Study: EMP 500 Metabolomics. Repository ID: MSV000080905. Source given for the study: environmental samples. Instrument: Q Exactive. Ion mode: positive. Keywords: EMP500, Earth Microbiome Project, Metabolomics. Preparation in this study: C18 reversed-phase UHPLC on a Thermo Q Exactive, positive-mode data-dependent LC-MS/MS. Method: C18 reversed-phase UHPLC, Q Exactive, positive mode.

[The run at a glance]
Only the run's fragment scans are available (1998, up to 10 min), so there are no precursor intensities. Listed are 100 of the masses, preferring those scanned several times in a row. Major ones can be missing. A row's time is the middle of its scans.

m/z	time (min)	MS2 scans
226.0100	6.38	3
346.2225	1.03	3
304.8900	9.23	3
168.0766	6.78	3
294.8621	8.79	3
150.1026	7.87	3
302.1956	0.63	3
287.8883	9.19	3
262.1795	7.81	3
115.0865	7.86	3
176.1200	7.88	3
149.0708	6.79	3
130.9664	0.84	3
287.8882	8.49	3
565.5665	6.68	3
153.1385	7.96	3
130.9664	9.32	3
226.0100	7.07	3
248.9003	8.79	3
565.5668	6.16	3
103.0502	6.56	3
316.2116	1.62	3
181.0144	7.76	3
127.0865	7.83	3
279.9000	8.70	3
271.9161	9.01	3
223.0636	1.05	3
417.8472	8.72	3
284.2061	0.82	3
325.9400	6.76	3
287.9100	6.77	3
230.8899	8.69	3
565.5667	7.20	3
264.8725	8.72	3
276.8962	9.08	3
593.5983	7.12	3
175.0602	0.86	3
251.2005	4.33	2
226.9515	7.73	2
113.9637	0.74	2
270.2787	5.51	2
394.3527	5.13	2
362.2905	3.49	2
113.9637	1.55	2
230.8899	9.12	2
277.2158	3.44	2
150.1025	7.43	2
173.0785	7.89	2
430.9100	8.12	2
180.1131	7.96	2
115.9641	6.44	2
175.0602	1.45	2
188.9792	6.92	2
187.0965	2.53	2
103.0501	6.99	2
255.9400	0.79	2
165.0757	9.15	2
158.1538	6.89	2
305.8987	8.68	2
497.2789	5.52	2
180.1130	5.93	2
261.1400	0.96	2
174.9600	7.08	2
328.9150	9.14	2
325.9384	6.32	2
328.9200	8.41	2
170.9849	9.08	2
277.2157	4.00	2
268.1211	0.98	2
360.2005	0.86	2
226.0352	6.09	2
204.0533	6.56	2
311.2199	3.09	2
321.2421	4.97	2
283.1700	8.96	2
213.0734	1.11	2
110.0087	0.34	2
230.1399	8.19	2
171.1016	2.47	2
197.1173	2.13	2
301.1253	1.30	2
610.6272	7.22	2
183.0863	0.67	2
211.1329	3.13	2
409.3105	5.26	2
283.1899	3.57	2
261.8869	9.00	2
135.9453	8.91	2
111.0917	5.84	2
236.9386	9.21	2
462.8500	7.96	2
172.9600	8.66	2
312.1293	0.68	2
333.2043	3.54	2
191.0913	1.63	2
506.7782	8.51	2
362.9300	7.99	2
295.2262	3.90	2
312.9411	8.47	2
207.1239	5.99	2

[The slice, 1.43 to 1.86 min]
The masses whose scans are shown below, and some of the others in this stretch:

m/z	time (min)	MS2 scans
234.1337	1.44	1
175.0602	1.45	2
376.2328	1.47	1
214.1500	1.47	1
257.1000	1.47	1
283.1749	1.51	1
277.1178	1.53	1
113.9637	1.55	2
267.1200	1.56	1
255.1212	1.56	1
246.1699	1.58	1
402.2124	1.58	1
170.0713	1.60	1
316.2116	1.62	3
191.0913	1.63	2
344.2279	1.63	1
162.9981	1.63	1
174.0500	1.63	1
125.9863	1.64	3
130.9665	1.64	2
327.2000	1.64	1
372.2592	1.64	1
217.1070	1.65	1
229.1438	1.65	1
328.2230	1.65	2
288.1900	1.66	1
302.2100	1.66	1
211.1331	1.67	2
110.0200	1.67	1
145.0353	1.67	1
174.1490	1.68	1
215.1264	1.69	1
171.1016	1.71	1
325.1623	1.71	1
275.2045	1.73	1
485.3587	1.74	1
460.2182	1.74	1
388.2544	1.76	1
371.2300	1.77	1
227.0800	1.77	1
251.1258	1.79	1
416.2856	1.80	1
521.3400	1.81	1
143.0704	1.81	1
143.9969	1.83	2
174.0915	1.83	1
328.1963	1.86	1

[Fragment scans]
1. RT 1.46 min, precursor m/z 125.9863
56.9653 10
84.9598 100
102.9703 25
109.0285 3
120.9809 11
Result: Probably not a sample metabolite as such: calcium adduct ion, CaC3H4NO2+.

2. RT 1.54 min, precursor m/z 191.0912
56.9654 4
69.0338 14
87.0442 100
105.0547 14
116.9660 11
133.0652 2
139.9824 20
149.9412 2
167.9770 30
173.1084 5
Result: Likely formula C8H14O5 ([M+H]+, ion C8H15O5+).
Annotated peaks:
- m/z 69.0338 C4H5O+
- m/z 87.0442 C4H7O2+
- m/z 105.0547 C4H9O3+ (loss of C4H6O2)
Possible structures for C8H14O5 [M+H]+ (probability):
- CC(O)CC(=O)OC(C)CC(=O)O (0.19)
- not listed (0.81)

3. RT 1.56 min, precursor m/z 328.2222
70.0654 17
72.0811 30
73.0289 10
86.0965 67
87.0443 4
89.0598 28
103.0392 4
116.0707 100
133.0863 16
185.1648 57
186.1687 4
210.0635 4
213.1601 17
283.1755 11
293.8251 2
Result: Likely formula C16H29N3O4 ([M+H]+, ion C16H30N3O4+).
Annotated peaks:
- m/z 70.0654 C4H8N+
- m/z 72.0811 C4H10N+
- m/z 73.0289 C3H5O2+
- m/z 86.0965 C5H12N+
- m/z 103.0392 C4H7O3+
- m/z 116.0707 C5H10NO2+
- m/z 185.1648 C10H21N2O+
- m/z 213.1601 C11H21N2O2+
Possible structures for C16H29N3O4 [M+H]+ (probability):
- Ile-Val-Pro, CCC(C)C(N)C(=O)NC(C(=O)N1CCCC1C(=O)O)C(C)C (0.10)
- Val-Ile-Pro, CCC(C)C(NC(=O)C(N)C(C)C)C(=O)N1CCCC1C(=O)O (0.08)
- Leu-Val-Pro, CC(C)CC(N)C(=O)NC(C(=O)N1CCCC1C(=O)O)C(C)C (0.06)
- Val-Leu-Pro, CC(C)CC(NC(=O)C(N)C(C)C)C(=O)N1CCCC1C(=O)O (0.04)
- not listed (0.72)

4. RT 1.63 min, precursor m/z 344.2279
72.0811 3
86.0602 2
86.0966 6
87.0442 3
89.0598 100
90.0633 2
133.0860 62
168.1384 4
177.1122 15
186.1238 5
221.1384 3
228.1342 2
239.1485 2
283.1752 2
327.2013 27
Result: C14H30O8, seen as [M+NH4]+; assigned to heptaethylene glycol, OCCOCCOCCOCCOCCOCCOCCO. Likely class: Organooxygen compounds.
Annotated peaks:
- m/z 89.0598 C4H9O2+ from *CCOCCO
- m/z 133.0860 C6H13O3+ from *CCOCCOCCO
- m/z 177.1122 C8H17O4+ from *CCOCCOCCOCCO
- m/z 327.2013 C14H31O8+ (loss of NH3)
Possible structures for C14H30O8 [M+NH4]+ (probability):
- heptaethylene glycol, OCCOCCOCCOCCOCCOCCOCCO (0.95)
- not listed (0.05)

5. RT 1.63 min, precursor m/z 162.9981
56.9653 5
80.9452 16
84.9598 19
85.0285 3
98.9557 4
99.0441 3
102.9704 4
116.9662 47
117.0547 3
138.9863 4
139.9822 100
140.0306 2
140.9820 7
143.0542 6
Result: Reads as inorganic or metal-containing ion. A better scan would help confirm this.

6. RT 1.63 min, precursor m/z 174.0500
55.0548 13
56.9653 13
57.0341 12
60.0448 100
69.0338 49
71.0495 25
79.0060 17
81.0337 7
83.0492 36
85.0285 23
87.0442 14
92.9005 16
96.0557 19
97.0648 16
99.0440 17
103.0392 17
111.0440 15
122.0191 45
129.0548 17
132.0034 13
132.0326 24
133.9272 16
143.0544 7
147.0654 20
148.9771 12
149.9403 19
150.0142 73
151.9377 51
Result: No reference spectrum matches. No confident formula. Neutral losses: C3H6 to 132.0034. Fragments with one fitting formula: 103.0392 C4H7O3+, 60.0448 C2H6NO+.

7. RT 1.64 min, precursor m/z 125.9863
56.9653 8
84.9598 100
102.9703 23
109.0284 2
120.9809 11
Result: Probably not a sample metabolite as such: calcium adduct ion, CaC3H4NO2+.

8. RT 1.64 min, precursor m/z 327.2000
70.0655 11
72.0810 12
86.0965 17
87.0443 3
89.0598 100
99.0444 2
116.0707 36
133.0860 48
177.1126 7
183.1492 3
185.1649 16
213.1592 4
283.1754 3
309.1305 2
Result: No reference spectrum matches. No confident formula. Fragments with one fitting formula: 116.0707 C5H10NO2+, 89.0598 C4H9O2+, 86.0965 C5H12N+, 72.0810 C4H10N+, 70.0655 C4H8N+. Often a marker: 89.0598 (polyethylene glycol unit), 86.0965 (leucine or isoleucine immonium); isomers are possible.

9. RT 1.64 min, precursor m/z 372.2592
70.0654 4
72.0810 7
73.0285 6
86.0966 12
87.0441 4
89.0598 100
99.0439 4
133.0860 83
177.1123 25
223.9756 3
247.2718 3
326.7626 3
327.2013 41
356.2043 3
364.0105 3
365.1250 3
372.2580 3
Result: Likely formula C16H34O8 ([M+NH4]+, ion C16H38NO8+). Likely class: Organooxygen compounds.
Annotated peaks:
- m/z 73.0285 C3H5O2+
- m/z 87.0441 C4H7O2+
- m/z 89.0598 C4H9O2+
- m/z 133.0860 C6H13O3+
- m/z 177.1123 C8H17O4+
- m/z 327.2013 C14H31O8+ (loss of C2H7N)
- m/z 372.2580 C16H38NO8+ (precursor)
Possible structures for C16H34O8 [M+NH4]+ (probability):
- CCOCCOCCOCCOCCOCCOCCOCCO (0.20)
- not listed (0.80)

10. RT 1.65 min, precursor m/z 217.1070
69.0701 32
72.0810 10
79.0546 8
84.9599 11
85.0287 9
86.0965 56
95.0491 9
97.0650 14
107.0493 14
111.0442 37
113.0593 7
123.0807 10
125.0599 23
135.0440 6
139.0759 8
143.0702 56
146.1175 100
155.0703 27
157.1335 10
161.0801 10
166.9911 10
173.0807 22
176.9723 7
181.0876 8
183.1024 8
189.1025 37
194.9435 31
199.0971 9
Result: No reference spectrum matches. No confident formula. Fragments with one fitting formula: 125.0599 C7H9O2+, 123.0807 C8H11O+, 111.0442 C6H7O2+, 97.0650 C6H9O+, 86.0965 C5H12N+, 85.0287 C4H5O2+, 79.0546 C6H7+, 72.0810 C4H10N+, 69.0701 C5H9+. Often a marker: 86.0965 (leucine or isoleucine immonium); isomers are possible.

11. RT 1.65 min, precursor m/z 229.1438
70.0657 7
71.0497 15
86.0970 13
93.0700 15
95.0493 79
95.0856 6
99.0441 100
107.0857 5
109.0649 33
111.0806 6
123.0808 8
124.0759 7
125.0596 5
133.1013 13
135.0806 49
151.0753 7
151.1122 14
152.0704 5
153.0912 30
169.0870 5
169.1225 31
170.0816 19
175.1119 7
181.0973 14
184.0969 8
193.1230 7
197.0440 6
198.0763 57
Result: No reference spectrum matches. No confident formula. Neutral losses: C2H4O2 to 169.1225. Fragments with one fitting formula: 170.0816 C8H12NO3+, 169.0870 C9H13O3+, 151.1122 C10H15O+, 123.0808 C8H11O+, 109.0649 C7H9O+, 107.0857 C8H11+, 95.0856 C7H11+, 95.0493 C6H7O+, 93.0700 C7H9+, 86.0970 C5H12N+, 71.0497 C4H7O+, 70.0657 C4H8N+.

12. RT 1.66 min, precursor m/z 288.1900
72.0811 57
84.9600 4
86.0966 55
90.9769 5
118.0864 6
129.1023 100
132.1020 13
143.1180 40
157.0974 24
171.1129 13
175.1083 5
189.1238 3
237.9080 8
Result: Likely formula C13H25N3O4 ([M+H]+, ion C13H26N3O4+).
Annotated peaks:
- m/z 72.0811 C4H10N+
- m/z 86.0966 C5H12N+
- m/z 118.0864 C5H12NO2+
- m/z 129.1023 C6H13N2O+
- m/z 132.1020 C6H14NO2+
- m/z 143.1180 C7H15N2O+
- m/z 157.0974 C7H13N2O2+
- m/z 171.1129 C8H15N2O2+
- m/z 175.1083 C7H15N2O3+
Possible structures for C13H25N3O4 [M+H]+ (probability):
- Gly-Val-Leu, CC(C)CC(NC(=O)C(NC(=O)CN)C(C)C)C(=O)O (0.32)
- Gly-Val-Ile, CCC(C)C(NC(=O)C(NC(=O)CN)C(C)C)C(=O)O (0.07)
- not listed (0.61)

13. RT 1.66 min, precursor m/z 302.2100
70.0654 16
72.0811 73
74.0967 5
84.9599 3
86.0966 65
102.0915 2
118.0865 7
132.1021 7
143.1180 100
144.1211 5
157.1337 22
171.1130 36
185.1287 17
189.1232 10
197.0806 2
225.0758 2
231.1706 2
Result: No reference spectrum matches. No confident formula. Fragments with one fitting formula: 132.1021 C6H14NO2+, 118.0865 C5H12NO2+, 86.0966 C5H12N+, 74.0967 C4H12N+, 72.0811 C4H10N+, 70.0654 C4H8N+. Often a marker: 86.0966 (leucine or isoleucine immonium), 70.0654 (proline immonium); isomers are possible.

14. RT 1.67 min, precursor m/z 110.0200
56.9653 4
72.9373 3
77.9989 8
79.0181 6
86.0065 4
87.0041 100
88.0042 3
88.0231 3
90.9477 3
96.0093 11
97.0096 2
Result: Reads as inorganic or metal-containing ion. A better scan would help confirm this.

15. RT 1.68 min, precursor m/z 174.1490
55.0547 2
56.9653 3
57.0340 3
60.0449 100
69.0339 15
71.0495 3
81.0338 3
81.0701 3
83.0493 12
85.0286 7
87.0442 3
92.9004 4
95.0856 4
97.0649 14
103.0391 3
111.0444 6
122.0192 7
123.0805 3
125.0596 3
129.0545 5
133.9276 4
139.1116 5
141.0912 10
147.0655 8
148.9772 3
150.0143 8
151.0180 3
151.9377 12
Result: Likely formula C9H19NO2 ([M+H]+, ion C9H20NO2+).
Annotated peaks:
- m/z 60.0449 C2H6NO+
- m/z 69.0339 C4H5O+
- m/z 83.0493 C5H7O+
- m/z 85.0286 C4H5O2+
- m/z 95.0856 C7H11+
- m/z 97.0649 C6H9O+
- m/z 139.1116 C9H15O+ (loss of H2O + NH3)

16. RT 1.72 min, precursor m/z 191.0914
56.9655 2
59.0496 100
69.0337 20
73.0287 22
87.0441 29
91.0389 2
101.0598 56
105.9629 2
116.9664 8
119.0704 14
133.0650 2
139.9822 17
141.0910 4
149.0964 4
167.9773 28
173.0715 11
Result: Likely formula C8H14O5 ([M+H]+, ion C8H15O5+).
Annotated peaks:
- m/z 59.0496 C3H7O+
- m/z 69.0337 C4H5O+
- m/z 73.0287 C3H5O2+
- m/z 87.0441 C4H7O2+
- m/z 101.0598 C5H9O2+ (loss of C3H6O3)
- m/z 119.0704 C5H11O3+ (loss of C3H4O2)

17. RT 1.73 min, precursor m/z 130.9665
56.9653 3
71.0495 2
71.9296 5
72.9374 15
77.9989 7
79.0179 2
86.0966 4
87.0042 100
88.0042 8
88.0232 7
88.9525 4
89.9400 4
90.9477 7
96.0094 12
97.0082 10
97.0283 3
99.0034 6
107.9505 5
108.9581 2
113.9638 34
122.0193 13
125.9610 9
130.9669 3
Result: Probably not a sample metabolite as such: iron adduct ion, FeC2H5NO2+.

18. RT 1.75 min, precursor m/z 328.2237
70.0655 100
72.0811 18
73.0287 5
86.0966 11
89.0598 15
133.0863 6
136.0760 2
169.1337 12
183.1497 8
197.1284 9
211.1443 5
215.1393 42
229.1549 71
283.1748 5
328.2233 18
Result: Likely formula C16H29N3O4 ([M+H]+, ion C16H30N3O4+).
Annotated peaks:
- m/z 70.0655 C4H8N+
- m/z 72.0811 C4H10N+
- m/z 73.0287 C3H5O2+
- m/z 86.0966 C5H12N+
- m/z 169.1337 C9H17N2O+
- m/z 183.1497 C10H19N2O+
- m/z 197.1284 C10H17N2O2+
- m/z 211.1443 C11H19N2O2+
- m/z 215.1393 C10H19N2O3+
- m/z 229.1549 C11H21N2O3+ (loss of C5H9NO)
- m/z 328.2233 C16H30N3O4+ (precursor)
Possible structures for C16H29N3O4 [M+H]+ (probability):
- Diprotin B, CC(C)CC(NC(=O)C1CCCN1C(=O)C(N)C(C)C)C(=O)O (0.18)
- CCC(C)C(NC(=O)C1CCCN1C(=O)C(N)C(C)C)C(=O)O (0.12)
- Ile-Pro-Val, CCC(C)C(N)C(=O)N1CCCC1C(=O)NC(C(=O)O)C(C)C (0.11)
- Leu-Pro-Val, CC(C)CC(N)C(=O)N1CCCC1C(=O)NC(C(=O)O)C(C)C (0.04)
- not listed (0.55)

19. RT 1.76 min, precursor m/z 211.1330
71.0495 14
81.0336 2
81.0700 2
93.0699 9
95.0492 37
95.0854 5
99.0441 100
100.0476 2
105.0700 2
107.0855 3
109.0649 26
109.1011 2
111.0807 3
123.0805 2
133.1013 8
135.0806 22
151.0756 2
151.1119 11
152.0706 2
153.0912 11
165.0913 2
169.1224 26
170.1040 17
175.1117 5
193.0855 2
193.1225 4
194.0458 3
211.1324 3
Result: The ion is C12H19O3+.
Annotated peaks:
- m/z 71.0495 C4H7O+
- m/z 93.0699 C7H9+
- m/z 95.0492 C6H7O+
- m/z 95.0854 C7H11+
- m/z 99.0441 C5H7O2+
- m/z 109.0649 C7H9O+
- m/z 133.1013 C10H13+ (loss of C2H6O3)
- m/z 135.0806 C9H11O+ (loss of C3H8O2)
- m/z 151.1119 C10H15O+ (loss of C2H4O2)
- m/z 153.0912 C9H13O2+ (loss of C3H6O)
- m/z 169.1224 C10H17O2+ (loss of C2H2O)
- m/z 175.1117 C12H15O+ (loss of 2 H2O)
- m/z 193.1225 C12H17O2+ (loss of H2O)
- m/z 211.1324 C12H19O3+ (precursor)

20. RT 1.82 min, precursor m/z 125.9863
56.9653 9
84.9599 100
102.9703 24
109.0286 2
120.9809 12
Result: Probably not a sample metabolite as such: calcium adduct ion, CaC3H4NO2+.

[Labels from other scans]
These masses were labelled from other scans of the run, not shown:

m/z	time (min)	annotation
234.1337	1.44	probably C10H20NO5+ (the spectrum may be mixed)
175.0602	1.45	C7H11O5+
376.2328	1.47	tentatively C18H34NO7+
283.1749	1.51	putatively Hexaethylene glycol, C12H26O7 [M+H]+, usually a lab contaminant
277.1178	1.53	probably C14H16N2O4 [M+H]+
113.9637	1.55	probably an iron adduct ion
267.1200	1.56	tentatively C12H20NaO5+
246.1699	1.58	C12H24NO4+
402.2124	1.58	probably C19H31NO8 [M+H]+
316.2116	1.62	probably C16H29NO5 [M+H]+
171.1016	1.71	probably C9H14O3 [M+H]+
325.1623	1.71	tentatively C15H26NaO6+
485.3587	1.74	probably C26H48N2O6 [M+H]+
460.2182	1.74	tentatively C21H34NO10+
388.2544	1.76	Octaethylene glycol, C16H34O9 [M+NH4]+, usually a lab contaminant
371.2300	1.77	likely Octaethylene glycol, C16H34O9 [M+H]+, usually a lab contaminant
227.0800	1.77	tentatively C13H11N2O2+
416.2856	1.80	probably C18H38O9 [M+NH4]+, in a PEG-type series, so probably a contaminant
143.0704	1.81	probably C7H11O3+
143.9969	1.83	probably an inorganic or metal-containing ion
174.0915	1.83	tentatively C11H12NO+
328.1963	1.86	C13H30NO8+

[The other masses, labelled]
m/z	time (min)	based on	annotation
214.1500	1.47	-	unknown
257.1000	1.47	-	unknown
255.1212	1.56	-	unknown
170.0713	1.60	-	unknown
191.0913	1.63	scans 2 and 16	probably C8H14O5 [M+H]+
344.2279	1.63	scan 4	heptaethylene glycol, C14H30O8 [M+NH4]+, usually a lab contaminant
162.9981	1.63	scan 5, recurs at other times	probably an inorganic or metal-containing ion (perhaps background, or a peak's tail)
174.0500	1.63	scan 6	unknown
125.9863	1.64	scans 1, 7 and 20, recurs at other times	probably a calcium adduct ion (perhaps background, or a peak's tail)
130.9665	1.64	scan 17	probably an iron adduct ion
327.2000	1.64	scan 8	unknown
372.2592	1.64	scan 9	probably C16H34O8 [M+NH4]+, in a PEG-type series, so probably a contaminant
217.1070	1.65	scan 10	unknown
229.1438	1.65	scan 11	unknown
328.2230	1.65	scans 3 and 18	probably C16H29N3O4 [M+H]+
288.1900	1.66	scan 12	probably C13H25N3O4 [M+H]+
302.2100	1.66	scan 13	unknown
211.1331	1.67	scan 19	C12H19O3+
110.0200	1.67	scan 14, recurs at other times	probably an inorganic or metal-containing ion (perhaps background, or a peak's tail)
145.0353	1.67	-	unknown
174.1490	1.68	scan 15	probably C9H19NO2 [M+H]+
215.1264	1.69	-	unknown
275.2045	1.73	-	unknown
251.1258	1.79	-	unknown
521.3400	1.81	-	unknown